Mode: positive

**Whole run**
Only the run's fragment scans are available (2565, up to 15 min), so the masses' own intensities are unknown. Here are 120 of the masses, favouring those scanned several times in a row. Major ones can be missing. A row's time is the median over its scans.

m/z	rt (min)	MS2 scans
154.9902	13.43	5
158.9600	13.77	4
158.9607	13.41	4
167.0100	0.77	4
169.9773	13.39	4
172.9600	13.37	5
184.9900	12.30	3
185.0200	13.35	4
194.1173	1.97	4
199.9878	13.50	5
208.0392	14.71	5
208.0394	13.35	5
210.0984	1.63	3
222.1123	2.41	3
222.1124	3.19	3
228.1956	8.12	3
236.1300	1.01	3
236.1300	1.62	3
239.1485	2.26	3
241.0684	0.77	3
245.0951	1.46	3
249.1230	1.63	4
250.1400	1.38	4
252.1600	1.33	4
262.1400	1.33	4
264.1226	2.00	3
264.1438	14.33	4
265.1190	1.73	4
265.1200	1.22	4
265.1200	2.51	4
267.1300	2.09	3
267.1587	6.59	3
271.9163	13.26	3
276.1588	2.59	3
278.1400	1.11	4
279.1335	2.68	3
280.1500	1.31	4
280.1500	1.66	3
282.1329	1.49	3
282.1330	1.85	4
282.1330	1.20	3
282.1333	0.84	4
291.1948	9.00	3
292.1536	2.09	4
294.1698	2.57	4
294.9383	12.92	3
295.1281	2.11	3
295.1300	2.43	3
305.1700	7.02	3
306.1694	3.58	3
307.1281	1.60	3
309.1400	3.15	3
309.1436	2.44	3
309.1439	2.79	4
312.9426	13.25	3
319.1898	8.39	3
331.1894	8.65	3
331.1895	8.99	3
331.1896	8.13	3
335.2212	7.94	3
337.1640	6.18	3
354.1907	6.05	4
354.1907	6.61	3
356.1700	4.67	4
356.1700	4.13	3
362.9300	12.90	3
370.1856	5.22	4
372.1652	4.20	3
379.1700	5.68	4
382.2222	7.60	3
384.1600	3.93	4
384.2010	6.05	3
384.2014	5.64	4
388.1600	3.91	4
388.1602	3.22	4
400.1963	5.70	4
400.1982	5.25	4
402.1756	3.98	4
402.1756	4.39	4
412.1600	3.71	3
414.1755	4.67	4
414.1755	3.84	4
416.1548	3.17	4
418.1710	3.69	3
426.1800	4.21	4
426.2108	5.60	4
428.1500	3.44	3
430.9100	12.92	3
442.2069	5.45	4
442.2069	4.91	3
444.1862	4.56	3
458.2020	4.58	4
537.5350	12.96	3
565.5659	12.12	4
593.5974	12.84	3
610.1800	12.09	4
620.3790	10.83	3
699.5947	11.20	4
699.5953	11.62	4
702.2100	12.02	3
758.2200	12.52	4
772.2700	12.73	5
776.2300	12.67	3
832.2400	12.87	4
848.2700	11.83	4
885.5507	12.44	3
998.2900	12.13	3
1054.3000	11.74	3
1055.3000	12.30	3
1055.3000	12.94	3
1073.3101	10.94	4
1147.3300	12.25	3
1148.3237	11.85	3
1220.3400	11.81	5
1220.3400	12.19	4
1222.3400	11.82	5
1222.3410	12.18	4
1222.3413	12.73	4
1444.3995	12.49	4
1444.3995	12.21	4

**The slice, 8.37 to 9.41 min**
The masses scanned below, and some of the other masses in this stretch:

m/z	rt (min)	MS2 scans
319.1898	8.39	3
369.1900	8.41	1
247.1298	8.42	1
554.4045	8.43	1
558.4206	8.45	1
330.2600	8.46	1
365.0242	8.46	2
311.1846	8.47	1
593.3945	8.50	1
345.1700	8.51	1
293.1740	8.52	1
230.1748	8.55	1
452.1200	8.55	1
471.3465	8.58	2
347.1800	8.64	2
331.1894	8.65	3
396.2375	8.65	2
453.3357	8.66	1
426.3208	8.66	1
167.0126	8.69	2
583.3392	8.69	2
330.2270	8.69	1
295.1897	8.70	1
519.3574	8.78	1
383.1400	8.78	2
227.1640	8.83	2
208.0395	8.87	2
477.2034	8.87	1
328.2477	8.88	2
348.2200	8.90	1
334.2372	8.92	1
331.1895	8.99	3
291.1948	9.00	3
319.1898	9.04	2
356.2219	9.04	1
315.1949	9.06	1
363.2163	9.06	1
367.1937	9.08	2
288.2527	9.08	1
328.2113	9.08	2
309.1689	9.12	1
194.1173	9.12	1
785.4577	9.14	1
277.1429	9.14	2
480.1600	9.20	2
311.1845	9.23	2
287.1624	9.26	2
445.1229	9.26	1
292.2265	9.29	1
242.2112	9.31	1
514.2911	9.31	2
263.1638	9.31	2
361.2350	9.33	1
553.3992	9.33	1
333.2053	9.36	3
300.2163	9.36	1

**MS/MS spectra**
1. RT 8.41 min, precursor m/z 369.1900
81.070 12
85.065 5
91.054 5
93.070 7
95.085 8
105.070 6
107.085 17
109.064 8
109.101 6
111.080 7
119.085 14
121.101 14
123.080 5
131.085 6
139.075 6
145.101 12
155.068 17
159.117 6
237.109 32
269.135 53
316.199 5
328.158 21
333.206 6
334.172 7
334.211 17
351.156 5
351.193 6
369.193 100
Small ions: 159.117 C12H15+, 145.101 C11H13+, 139.075 C8H11O2+, 131.085 C10H11+, 123.080 C8H11O+, 121.101 C9H13+, 119.085 C9H11+, 111.080 C7H11O+, 109.101 C8H13+, 109.064 C7H9O+, 107.085 C8H11+, 105.070 C8H9+, 95.085 C7H11+, 93.070 C7H9+, 91.054 C7H7+, 85.065 C5H9O+, 81.070 C6H9+.

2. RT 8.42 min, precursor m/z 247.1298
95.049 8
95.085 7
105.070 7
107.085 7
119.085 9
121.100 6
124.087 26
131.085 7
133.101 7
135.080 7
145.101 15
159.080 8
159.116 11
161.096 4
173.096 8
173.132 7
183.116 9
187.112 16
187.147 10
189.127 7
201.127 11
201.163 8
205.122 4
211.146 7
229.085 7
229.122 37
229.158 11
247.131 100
Best ion formula, uncertain: C13H20NaO3+.
Assigned peaks: m/z 247.131 precursor | m/z 205.122 C13H17O2+ | m/z 189.127 C13H17O+ | m/z 187.112 C13H15O+ | m/z 173.132 C13H17+ | m/z 173.096 C12H13O+ | m/z 161.096 C11H13O+ | m/z 159.116 C12H15+ | m/z 159.080 C11H11O+ | m/z 145.101 C11H13+ | m/z 135.080 C9H11O+ | m/z 133.101 C10H13+ | m/z 131.085 C10H11+ | m/z 121.100 C9H13+ | m/z 119.085 C9H11+ | m/z 107.085 C8H11+ | m/z 105.070 C8H9+ | m/z 95.085 C7H11+ | m/z 95.049 C6H7O+

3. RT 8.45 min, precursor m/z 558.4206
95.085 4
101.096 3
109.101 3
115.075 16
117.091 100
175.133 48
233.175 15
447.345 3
Tentatively PPG (9), CC(O)COC(C)COC(C)COC(C)COC(C)COC(C)COC(C)COC(C)COC(C)CO (C27H56O10, [M+NH4]+). Likely class: Organooxygen compounds.
Assigned peaks: m/z 175.133 C9H19O3+ | m/z 117.091 C6H13O2+ | m/z 115.075 C6H11O2+
Ranked candidates for C27H56O10 [M+NH4]+: PPG (9), CC(O)COC(C)COC(C)COC(C)COC(C)COC(C)COC(C)COC(C)COC(C)CO (0.66) | not listed (0.34)

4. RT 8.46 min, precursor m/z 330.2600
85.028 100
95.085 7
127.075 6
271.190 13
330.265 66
Small ions: 127.075 C7H11O2+, 95.085 C7H11+, 85.028 C4H5O2+.

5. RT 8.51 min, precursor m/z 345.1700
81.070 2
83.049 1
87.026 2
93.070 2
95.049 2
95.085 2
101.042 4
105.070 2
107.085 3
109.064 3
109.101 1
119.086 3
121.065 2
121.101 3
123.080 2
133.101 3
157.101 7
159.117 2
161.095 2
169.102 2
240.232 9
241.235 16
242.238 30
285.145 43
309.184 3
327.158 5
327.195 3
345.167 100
Small ions: 157.101 C12H13+, 133.101 C10H13+, 121.101 C9H13+, 119.086 C9H11+, 109.064 C7H9O+, 107.085 C8H11+, 105.070 C8H9+, 95.085 C7H11+, 95.049 C6H7O+, 93.070 C7H9+, 81.070 C6H9+.

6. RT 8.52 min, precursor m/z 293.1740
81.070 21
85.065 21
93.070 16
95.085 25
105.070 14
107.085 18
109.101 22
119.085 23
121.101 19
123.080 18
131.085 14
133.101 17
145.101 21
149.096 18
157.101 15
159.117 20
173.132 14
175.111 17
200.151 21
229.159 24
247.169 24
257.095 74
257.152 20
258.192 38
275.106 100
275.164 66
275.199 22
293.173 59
Best ion formula, uncertain: C17H25O4+.
Assigned peaks: m/z 293.173 precursor | m/z 275.164 C17H23O3+ loss of H2O | m/z 247.169 C16H23O2+ loss of CH2O2 | m/z 229.159 C16H21O+ loss of CH2O2 + H2O | m/z 175.111 C12H15O+ | m/z 173.132 C13H17+ | m/z 159.117 C12H15+ | m/z 157.101 C12H13+ | m/z 149.096 C10H13O+ | m/z 145.101 C11H13+ | m/z 133.101 C10H13+ | m/z 131.085 C10H11+ | m/z 123.080 C8H11O+ | m/z 121.101 C9H13+ | m/z 119.085 C9H11+ | m/z 109.101 C8H13+ | m/z 107.085 C8H11+ | m/z 105.070 C8H9+ | m/z 95.085 C7H11+ | m/z 93.070 C7H9+ | m/z 85.065 C5H9O+ | m/z 81.070 C6H9+

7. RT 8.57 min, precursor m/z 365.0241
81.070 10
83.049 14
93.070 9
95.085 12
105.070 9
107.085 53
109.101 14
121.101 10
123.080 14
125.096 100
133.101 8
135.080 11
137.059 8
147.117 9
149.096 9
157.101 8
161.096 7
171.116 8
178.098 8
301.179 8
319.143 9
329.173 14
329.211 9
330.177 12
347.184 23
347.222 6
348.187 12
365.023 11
Small ions: 157.101 C12H13+, 149.096 C10H13O+, 147.117 C11H15+, 135.080 C9H11O+, 133.101 C10H13+, 125.096 C8H13O+, 123.080 C8H11O+, 121.101 C9H13+, 109.101 C8H13+, 107.085 C8H11+, 105.070 C8H9+, 95.085 C7H11+, 93.070 C7H9+, 83.049 C5H7O+, 81.070 C6H9+. Formula candidates: C10H15NaO11P+, score 0.16.

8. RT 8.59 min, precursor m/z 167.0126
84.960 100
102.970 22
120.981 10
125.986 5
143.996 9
Reads as calcium adduct ion (CaC5H7N2O2+).

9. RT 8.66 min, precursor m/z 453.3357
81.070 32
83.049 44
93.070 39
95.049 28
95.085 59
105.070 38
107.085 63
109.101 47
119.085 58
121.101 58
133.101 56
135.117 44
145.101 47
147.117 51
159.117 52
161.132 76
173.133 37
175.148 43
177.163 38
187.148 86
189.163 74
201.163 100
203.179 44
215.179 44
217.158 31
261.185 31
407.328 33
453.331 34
The ion is C30H45O3+. Likely class: Prenol lipids.
Assigned peaks: m/z 453.331 precursor | m/z 261.185 C17H25O2+ | m/z 217.158 C15H21O+ | m/z 215.179 C16H23+ | m/z 203.179 C15H23+ | m/z 201.163 C15H21+ | m/z 189.163 C14H21+ | m/z 187.148 C14H19+ | m/z 177.163 C13H21+ | m/z 175.148 C13H19+ | m/z 173.133 C13H17+ | m/z 161.132 C12H17+ | m/z 159.117 C12H15+ | m/z 147.117 C11H15+ | m/z 145.101 C11H13+ | m/z 135.117 C10H15+ | m/z 133.101 C10H13+ | m/z 121.101 C9H13+ | m/z 119.085 C9H11+ | m/z 109.101 C8H13+ | m/z 107.085 C8H11+ | m/z 105.070 C8H9+ | m/z 95.085 C7H11+ | m/z 95.049 C6H7O+ | m/z 93.070 C7H9+ | m/z 83.049 C5H7O+ | m/z 81.070 C6H9+

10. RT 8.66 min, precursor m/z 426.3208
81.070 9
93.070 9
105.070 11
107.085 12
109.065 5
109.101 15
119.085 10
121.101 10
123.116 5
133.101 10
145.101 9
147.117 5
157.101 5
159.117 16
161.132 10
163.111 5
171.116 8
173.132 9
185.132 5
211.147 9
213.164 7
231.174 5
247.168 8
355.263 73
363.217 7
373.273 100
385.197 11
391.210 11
Level 3: C24H40O5 | [M+NH4]+ | cholic acid or isomer | CC(CCC(=O)O)C1CCC2C3C(O)CC4CC(O)CCC4(C)C3CC(O)C12C. (Lipids and lipid-like molecules > Steroids and steroid derivatives).
Assigned peaks: m/z 373.273 C24H37O3+ loss of 2 H2O + NH3 | m/z 355.263 C24H35O2+ | m/z 213.164 C16H21+ | m/z 211.147 C16H19+ | m/z 185.132 C14H17+ | m/z 173.132 C13H17+ | m/z 171.116 C13H15+ | m/z 161.132 C12H17+ | m/z 159.117 C12H15+ | m/z 157.101 C12H13+ | m/z 147.117 C11H15+ | m/z 145.101 C11H13+ | m/z 133.101 C10H13+ | m/z 121.101 C9H13+ | m/z 119.085 C9H11+ | m/z 109.101 C8H13+ | m/z 107.085 C8H11+ | m/z 105.070 C8H9+ | m/z 93.070 C7H9+ | m/z 81.070 C6H9+

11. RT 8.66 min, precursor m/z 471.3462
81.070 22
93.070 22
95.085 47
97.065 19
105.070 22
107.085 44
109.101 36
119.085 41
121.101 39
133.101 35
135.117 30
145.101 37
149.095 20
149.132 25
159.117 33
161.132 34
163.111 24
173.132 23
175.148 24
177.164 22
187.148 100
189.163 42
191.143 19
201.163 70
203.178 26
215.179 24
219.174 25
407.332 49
The ion is C30H47O4+. Likely class: Prenol lipids.
Assigned peaks: m/z 219.174 C15H23O+ | m/z 215.179 C16H23+ | m/z 201.163 C15H21+ | m/z 191.143 C13H19O+ | m/z 189.163 C14H21+ | m/z 187.148 C14H19+ | m/z 177.164 C13H21+ | m/z 175.148 C13H19+ | m/z 173.132 C13H17+ | m/z 163.111 C11H15O+ | m/z 161.132 C12H17+ | m/z 159.117 C12H15+ | m/z 149.132 C11H17+ | m/z 149.095 C10H13O+ | m/z 145.101 C11H13+ | m/z 135.117 C10H15+ | m/z 133.101 C10H13+ | m/z 121.101 C9H13+ | m/z 119.085 C9H11+ | m/z 109.101 C8H13+ | m/z 107.085 C8H11+ | m/z 105.070 C8H9+ | m/z 97.065 C6H9O+ | m/z 95.085 C7H11+ | m/z 93.070 C7H9+ | m/z 81.070 C6H9+

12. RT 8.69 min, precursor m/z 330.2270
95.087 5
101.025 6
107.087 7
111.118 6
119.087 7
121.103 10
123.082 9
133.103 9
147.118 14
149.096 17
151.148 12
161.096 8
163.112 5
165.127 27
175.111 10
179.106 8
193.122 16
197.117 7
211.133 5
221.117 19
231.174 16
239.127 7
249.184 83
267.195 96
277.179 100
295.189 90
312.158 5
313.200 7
C17H32NO5+; most likely C17H28O5 as [M+NH4]+. No structure assigned.
Assigned peaks: m/z 313.200 C17H29O5+ loss of NH3 | m/z 295.189 C17H27O4+ loss of H2O + NH3 | m/z 277.179 C17H25O3+ loss of 2 H2O + NH3 | m/z 267.195 C16H27O3+ loss of CH5NO2 | m/z 249.184 C16H25O2+ | m/z 231.174 C16H23O+ | m/z 211.133 C12H19O3+ | m/z 197.117 C11H17O3+ | m/z 179.106 C11H15O2+ | m/z 175.111 C12H15O+ | m/z 165.127 C11H17O+ | m/z 163.112 C11H15O+ | m/z 161.096 C11H13O+ | m/z 151.148 C11H19+ | m/z 149.096 C10H13O+

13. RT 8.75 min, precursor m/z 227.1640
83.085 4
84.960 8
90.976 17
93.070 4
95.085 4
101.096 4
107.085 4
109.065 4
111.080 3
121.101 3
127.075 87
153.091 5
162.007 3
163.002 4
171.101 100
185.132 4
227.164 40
The ion is C13H23O3+.
Assigned peaks: m/z 227.164 precursor | m/z 171.101 C9H15O3+ loss of C4H8 | m/z 153.091 C9H13O2+ loss of C4H10O | m/z 127.075 C7H11O2+ | m/z 109.065 C7H9O+ | m/z 95.085 C7H11+ | m/z 83.085 C6H11+

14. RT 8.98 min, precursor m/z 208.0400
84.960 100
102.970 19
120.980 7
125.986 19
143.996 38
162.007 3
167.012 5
Reads as calcium adduct ion (CaC7H10N3O2+).

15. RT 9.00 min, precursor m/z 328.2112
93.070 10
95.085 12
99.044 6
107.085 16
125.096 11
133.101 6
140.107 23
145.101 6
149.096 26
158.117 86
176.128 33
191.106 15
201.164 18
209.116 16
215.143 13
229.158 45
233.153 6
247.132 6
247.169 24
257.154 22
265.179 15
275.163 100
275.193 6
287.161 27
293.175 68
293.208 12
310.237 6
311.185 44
The ion is C17H30NO5+.
Assigned peaks: m/z 311.185 C17H27O5+ loss of NH3 | m/z 293.175 C17H25O4+ loss of H2O + NH3 | m/z 275.163 C17H23O3+ loss of 2 H2O + NH3 | m/z 265.179 C16H25O3+ loss of CH5NO2 | m/z 257.154 C17H21O2+ | m/z 247.169 C16H23O2+ | m/z 247.132 C15H19O3+ | m/z 233.153 C15H21O2+ | m/z 229.158 C16H21O+ | m/z 215.143 C15H19O+ | m/z 209.116 C12H17O3+ | m/z 201.164 C15H21+ | m/z 176.128 C8H18NO3+ | m/z 158.117 C8H16NO2+ | m/z 149.096 C10H13O+ | m/z 145.101 C11H13+ | m/z 133.101 C10H13+ | m/z 125.096 C8H13O+ | m/z 107.085 C8H11+ | m/z 99.044 C5H7O2+ | m/z 95.085 C7H11+ | m/z 93.070 C7H9+

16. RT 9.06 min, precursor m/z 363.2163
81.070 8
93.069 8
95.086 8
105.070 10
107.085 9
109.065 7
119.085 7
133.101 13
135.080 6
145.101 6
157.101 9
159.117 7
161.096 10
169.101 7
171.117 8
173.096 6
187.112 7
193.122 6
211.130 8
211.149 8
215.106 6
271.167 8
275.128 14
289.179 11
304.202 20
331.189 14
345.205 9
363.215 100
C21H31O5+; most likely C21H30O5 as [M+H]+. No structure assigned.
Assigned peaks: m/z 363.215 precursor | m/z 345.205 C21H29O4+ loss of H2O | m/z 331.189 C20H27O4+ loss of CH4O | m/z 304.202 C19H28O3+• | m/z 289.179 C18H25O3+ loss of C3H6O2 | m/z 275.128 C16H19O4+ loss of C5H12O | m/z 215.106 C14H15O2+ | m/z 211.149 C16H19+ | m/z 193.122 C12H17O2+ | m/z 187.112 C13H15O+ | m/z 173.096 C12H13O+ | m/z 171.117 C13H15+ | m/z 169.101 C13H13+ | m/z 161.096 C11H13O+ | m/z 159.117 C12H15+ | m/z 157.101 C12H13+ | m/z 145.101 C11H13+ | m/z 135.080 C9H11O+ | m/z 133.101 C10H13+ | m/z 119.085 C9H11+ | m/z 109.065 C7H9O+ | m/z 107.085 C8H11+ | m/z 105.070 C8H9+ | m/z 95.086 C7H11+ | m/z 93.069 C7H9+ | m/z 81.070 C6H9+

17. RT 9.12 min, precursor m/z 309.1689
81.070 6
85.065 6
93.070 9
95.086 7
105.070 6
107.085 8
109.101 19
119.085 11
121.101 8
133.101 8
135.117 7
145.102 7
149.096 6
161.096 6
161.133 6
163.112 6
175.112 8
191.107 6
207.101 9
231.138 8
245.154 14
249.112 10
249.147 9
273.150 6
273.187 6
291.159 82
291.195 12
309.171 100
The ion is C17H25O5+.
Assigned peaks: m/z 309.171 precursor | m/z 291.159 C17H23O4+ loss of H2O | m/z 249.112 C14H17O4+ loss of C3H8O | m/z 245.154 C16H21O2+ loss of CH2O2 + H2O | m/z 231.138 C15H19O2+ loss of C2H6O3 | m/z 207.101 C12H15O3+ | m/z 191.107 C12H15O2+ | m/z 175.112 C12H15O+ | m/z 163.112 C11H15O+ | m/z 161.133 C12H17+ | m/z 161.096 C11H13O+ | m/z 149.096 C10H13O+ | m/z 145.102 C11H13+ | m/z 135.117 C10H15+ | m/z 133.101 C10H13+ | m/z 121.101 C9H13+ | m/z 119.085 C9H11+ | m/z 109.101 C8H13+ | m/z 107.085 C8H11+ | m/z 105.070 C8H9+ | m/z 95.086 C7H11+ | m/z 93.070 C7H9+ | m/z 85.065 C5H9O+ | m/z 81.070 C6H9+

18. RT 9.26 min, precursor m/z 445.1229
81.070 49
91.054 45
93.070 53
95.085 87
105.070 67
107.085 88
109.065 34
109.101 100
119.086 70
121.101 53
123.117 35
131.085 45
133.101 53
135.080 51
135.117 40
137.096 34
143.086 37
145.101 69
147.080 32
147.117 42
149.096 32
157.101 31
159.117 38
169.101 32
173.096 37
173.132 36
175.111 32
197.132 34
Small ions: 173.132 C13H17+, 169.101 C13H13+, 159.117 C12H15+, 157.101 C12H13+, 149.096 C10H13O+, 147.117 C11H15+, 145.101 C11H13+, 143.086 C11H11+, 137.096 C9H13O+, 135.117 C10H15+, 135.080 C9H11O+, 133.101 C10H13+, 131.085 C10H11+, 123.117 C9H15+, 121.101 C9H13+, 119.086 C9H11+, 109.101 C8H13+, 109.065 C7H9O+, 107.085 C8H11+, 105.070 C8H9+, 95.085 C7H11+, 93.070 C7H9+, 91.054 C7H7+, 81.070 C6H9+.

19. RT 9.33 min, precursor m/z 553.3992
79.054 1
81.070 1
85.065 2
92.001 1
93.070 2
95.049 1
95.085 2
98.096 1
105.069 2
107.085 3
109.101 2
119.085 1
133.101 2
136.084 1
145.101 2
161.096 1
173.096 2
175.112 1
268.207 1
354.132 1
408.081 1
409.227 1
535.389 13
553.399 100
The ion is C34H53N2O4+.
Assigned peaks: m/z 553.399 precursor | m/z 535.389 C34H51N2O3+ loss of H2O | m/z 175.112 C12H15O+ | m/z 173.096 C12H13O+ | m/z 161.096 C11H13O+ | m/z 145.101 C11H13+ | m/z 133.101 C10H13+ | m/z 119.085 C9H11+ | m/z 109.101 C8H13+ | m/z 107.085 C8H11+ | m/z 105.069 C8H9+ | m/z 98.096 C6H12N+ | m/z 95.085 C7H11+ | m/z 95.049 C6H7O+ | m/z 93.070 C7H9+ | m/z 85.065 C5H9O+ | m/z 81.070 C6H9+ | m/z 79.054 C6H7+
Ranked candidates for C34H52N2O4 [M+H]+: [O-]C1C23CCCCCCCC4OC4CCCN4CCC5C(C2)C[N+]12CCCC=CCC=CC=CC(O)C(O)C52C43 (in silico) (0.10) | [O-]C1C23CCCCCCC(O)C=CCCCN4CCC5C(C2)C[N+]12CCCC=CCC=CC=CC(O)C(O)C52C43 (in silico) (0.04) | not listed (0.86)

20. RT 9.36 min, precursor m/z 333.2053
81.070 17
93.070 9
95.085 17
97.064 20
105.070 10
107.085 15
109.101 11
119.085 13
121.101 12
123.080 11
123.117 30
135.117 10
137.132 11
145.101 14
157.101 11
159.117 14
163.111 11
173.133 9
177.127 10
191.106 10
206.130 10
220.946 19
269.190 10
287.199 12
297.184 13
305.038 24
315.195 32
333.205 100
The ion is C20H29O4+.
Assigned peaks: m/z 333.205 precursor | m/z 315.195 C20H27O3+ loss of H2O | m/z 297.184 C20H25O2+ loss of 2 H2O | m/z 287.199 C19H27O2+ loss of CH2O2 | m/z 269.190 C19H25O+ loss of CH2O2 + H2O | m/z 206.130 C13H18O2+• | m/z 191.106 C12H15O2+ | m/z 177.127 C12H17O+ | m/z 173.133 C13H17+ | m/z 163.111 C11H15O+ | m/z 159.117 C12H15+ | m/z 157.101 C12H13+ | m/z 145.101 C11H13+ | m/z 137.132 C10H17+ | m/z 135.117 C10H15+ | m/z 123.117 C9H15+ | m/z 123.080 C8H11O+ | m/z 121.101 C9H13+ | m/z 119.085 C9H11+ | m/z 109.101 C8H13+ | m/z 107.085 C8H11+ | m/z 105.070 C8H9+ | m/z 97.064 C6H9O+ | m/z 95.085 C7H11+ | m/z 93.070 C7H9+ | m/z 81.070 C6H9+

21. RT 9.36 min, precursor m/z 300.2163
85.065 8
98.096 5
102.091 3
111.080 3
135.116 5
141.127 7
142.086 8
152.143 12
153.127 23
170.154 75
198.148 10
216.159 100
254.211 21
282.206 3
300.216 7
C16H30NO4+; most likely C16H29NO4 as [M+H]+. No structure assigned. Likely class: Carboxylic acids and derivatives.
Assigned peaks: m/z 300.216 precursor | m/z 254.211 C15H28NO2+ loss of CH2O2 | m/z 216.159 C11H22NO3+ loss of C5H8O | m/z 198.148 C11H20NO2+ | m/z 170.154 C10H20NO+ | m/z 153.127 C10H17O+ | m/z 152.143 C10H18N+ | m/z 142.086 C7H12NO2+ | m/z 141.127 C9H17O+ | m/z 135.116 C10H15+ | m/z 98.096 C6H12N+ | m/z 85.065 C5H9O+

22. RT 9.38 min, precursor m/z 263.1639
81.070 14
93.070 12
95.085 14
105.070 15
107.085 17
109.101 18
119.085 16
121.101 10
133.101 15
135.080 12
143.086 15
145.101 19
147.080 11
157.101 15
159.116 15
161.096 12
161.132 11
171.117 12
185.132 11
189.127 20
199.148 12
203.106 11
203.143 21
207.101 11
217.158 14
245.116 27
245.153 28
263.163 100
The ion is C16H23O3+.
Assigned peaks: m/z 263.163 precursor | m/z 245.153 C16H21O2+ loss of H2O | m/z 217.158 C15H21O+ loss of CH2O2 | m/z 207.101 C12H15O3+ loss of C4H8 | m/z 203.143 C14H19O+ loss of C2H4O2 | m/z 203.106 C13H15O2+ loss of C3H8O | m/z 199.148 C15H19+ loss of CH2O2 + H2O | m/z 189.127 C13H17O+ loss of C3H6O2 | m/z 185.132 C14H17+ loss of C2H6O3 | m/z 171.117 C13H15+ loss of C3H8O3 | m/z 161.132 C12H17+ | m/z 161.096 C11H13O+ | m/z 159.116 C12H15+ | m/z 157.101 C12H13+ | m/z 147.080 C10H11O+ | m/z 145.101 C11H13+ | m/z 143.086 C11H11+ | m/z 135.080 C9H11O+ | m/z 133.101 C10H13+ | m/z 121.101 C9H13+ | m/z 119.085 C9H11+ | m/z 109.101 C8H13+ | m/z 107.085 C8H11+ | m/z 105.070 C8H9+ | m/z 95.085 C7H11+ | m/z 93.070 C7H9+ | m/z 81.070 C6H9+
Ranked candidates for C16H24O4 [M+H-H2O]+: CC1CCCC=CC2CC(O)CC2C(O)C=CC(=O)O1 (0.29) | not listed (0.71)

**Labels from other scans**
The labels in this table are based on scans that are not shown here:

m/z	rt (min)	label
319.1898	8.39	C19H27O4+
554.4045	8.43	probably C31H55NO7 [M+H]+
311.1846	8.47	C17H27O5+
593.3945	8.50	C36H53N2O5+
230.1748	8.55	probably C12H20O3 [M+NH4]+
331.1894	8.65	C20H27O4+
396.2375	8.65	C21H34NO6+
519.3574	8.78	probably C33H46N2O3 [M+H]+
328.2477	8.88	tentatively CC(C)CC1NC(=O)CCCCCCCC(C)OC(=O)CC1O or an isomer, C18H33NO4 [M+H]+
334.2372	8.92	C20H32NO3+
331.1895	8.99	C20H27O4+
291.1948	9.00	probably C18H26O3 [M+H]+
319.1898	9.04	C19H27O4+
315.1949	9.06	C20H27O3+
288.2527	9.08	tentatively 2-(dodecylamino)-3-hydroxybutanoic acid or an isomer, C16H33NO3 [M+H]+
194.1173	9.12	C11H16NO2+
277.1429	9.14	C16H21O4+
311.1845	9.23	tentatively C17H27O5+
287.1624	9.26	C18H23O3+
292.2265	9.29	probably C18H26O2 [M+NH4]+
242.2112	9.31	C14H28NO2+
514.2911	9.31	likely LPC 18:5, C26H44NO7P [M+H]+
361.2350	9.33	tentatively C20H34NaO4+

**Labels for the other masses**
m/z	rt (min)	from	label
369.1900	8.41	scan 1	no label
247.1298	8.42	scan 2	tentatively C13H20NaO3+
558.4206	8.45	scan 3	tentatively PPG (9), C27H56O10 [M+NH4]+, usually a lab contaminant
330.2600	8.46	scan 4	no label
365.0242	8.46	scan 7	no label
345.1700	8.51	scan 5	no label
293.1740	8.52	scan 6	tentatively C17H25O4+
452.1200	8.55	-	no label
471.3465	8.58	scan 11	C30H47O4+
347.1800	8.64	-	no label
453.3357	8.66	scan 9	C30H45O3+
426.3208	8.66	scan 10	tentatively cholic acid or an isomer, C24H40O5 [M+NH4]+
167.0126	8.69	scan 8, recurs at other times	probably a calcium adduct ion (perhaps background, or a peak's tail)
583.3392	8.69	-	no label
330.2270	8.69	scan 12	probably C17H28O5 [M+NH4]+
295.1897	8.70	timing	probably [M+H-H2O]+ of the molecule that gives 330.2270 (C17H28O5)
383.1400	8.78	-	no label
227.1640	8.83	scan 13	C13H23O3+
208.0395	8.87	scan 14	probably a calcium adduct ion
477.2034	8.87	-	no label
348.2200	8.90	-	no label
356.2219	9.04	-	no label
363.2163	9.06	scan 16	probably C21H30O5 [M+H]+
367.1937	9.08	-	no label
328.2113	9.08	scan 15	C17H30NO5+
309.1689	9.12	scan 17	C17H25O5+
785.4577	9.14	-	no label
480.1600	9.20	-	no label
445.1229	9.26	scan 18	no label
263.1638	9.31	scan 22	C16H23O3+
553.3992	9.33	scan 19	C34H53N2O4+
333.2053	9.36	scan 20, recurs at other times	C20H29O4+ (perhaps background, or a peak's tail)
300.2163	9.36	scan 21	probably C16H29NO4 [M+H]+

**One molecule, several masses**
- At 8.69 min, 2 masses probably come from one molecule, C17H28O5: 330.2270 [M+NH4]+ and 295.1897 [M+H-H2O]+.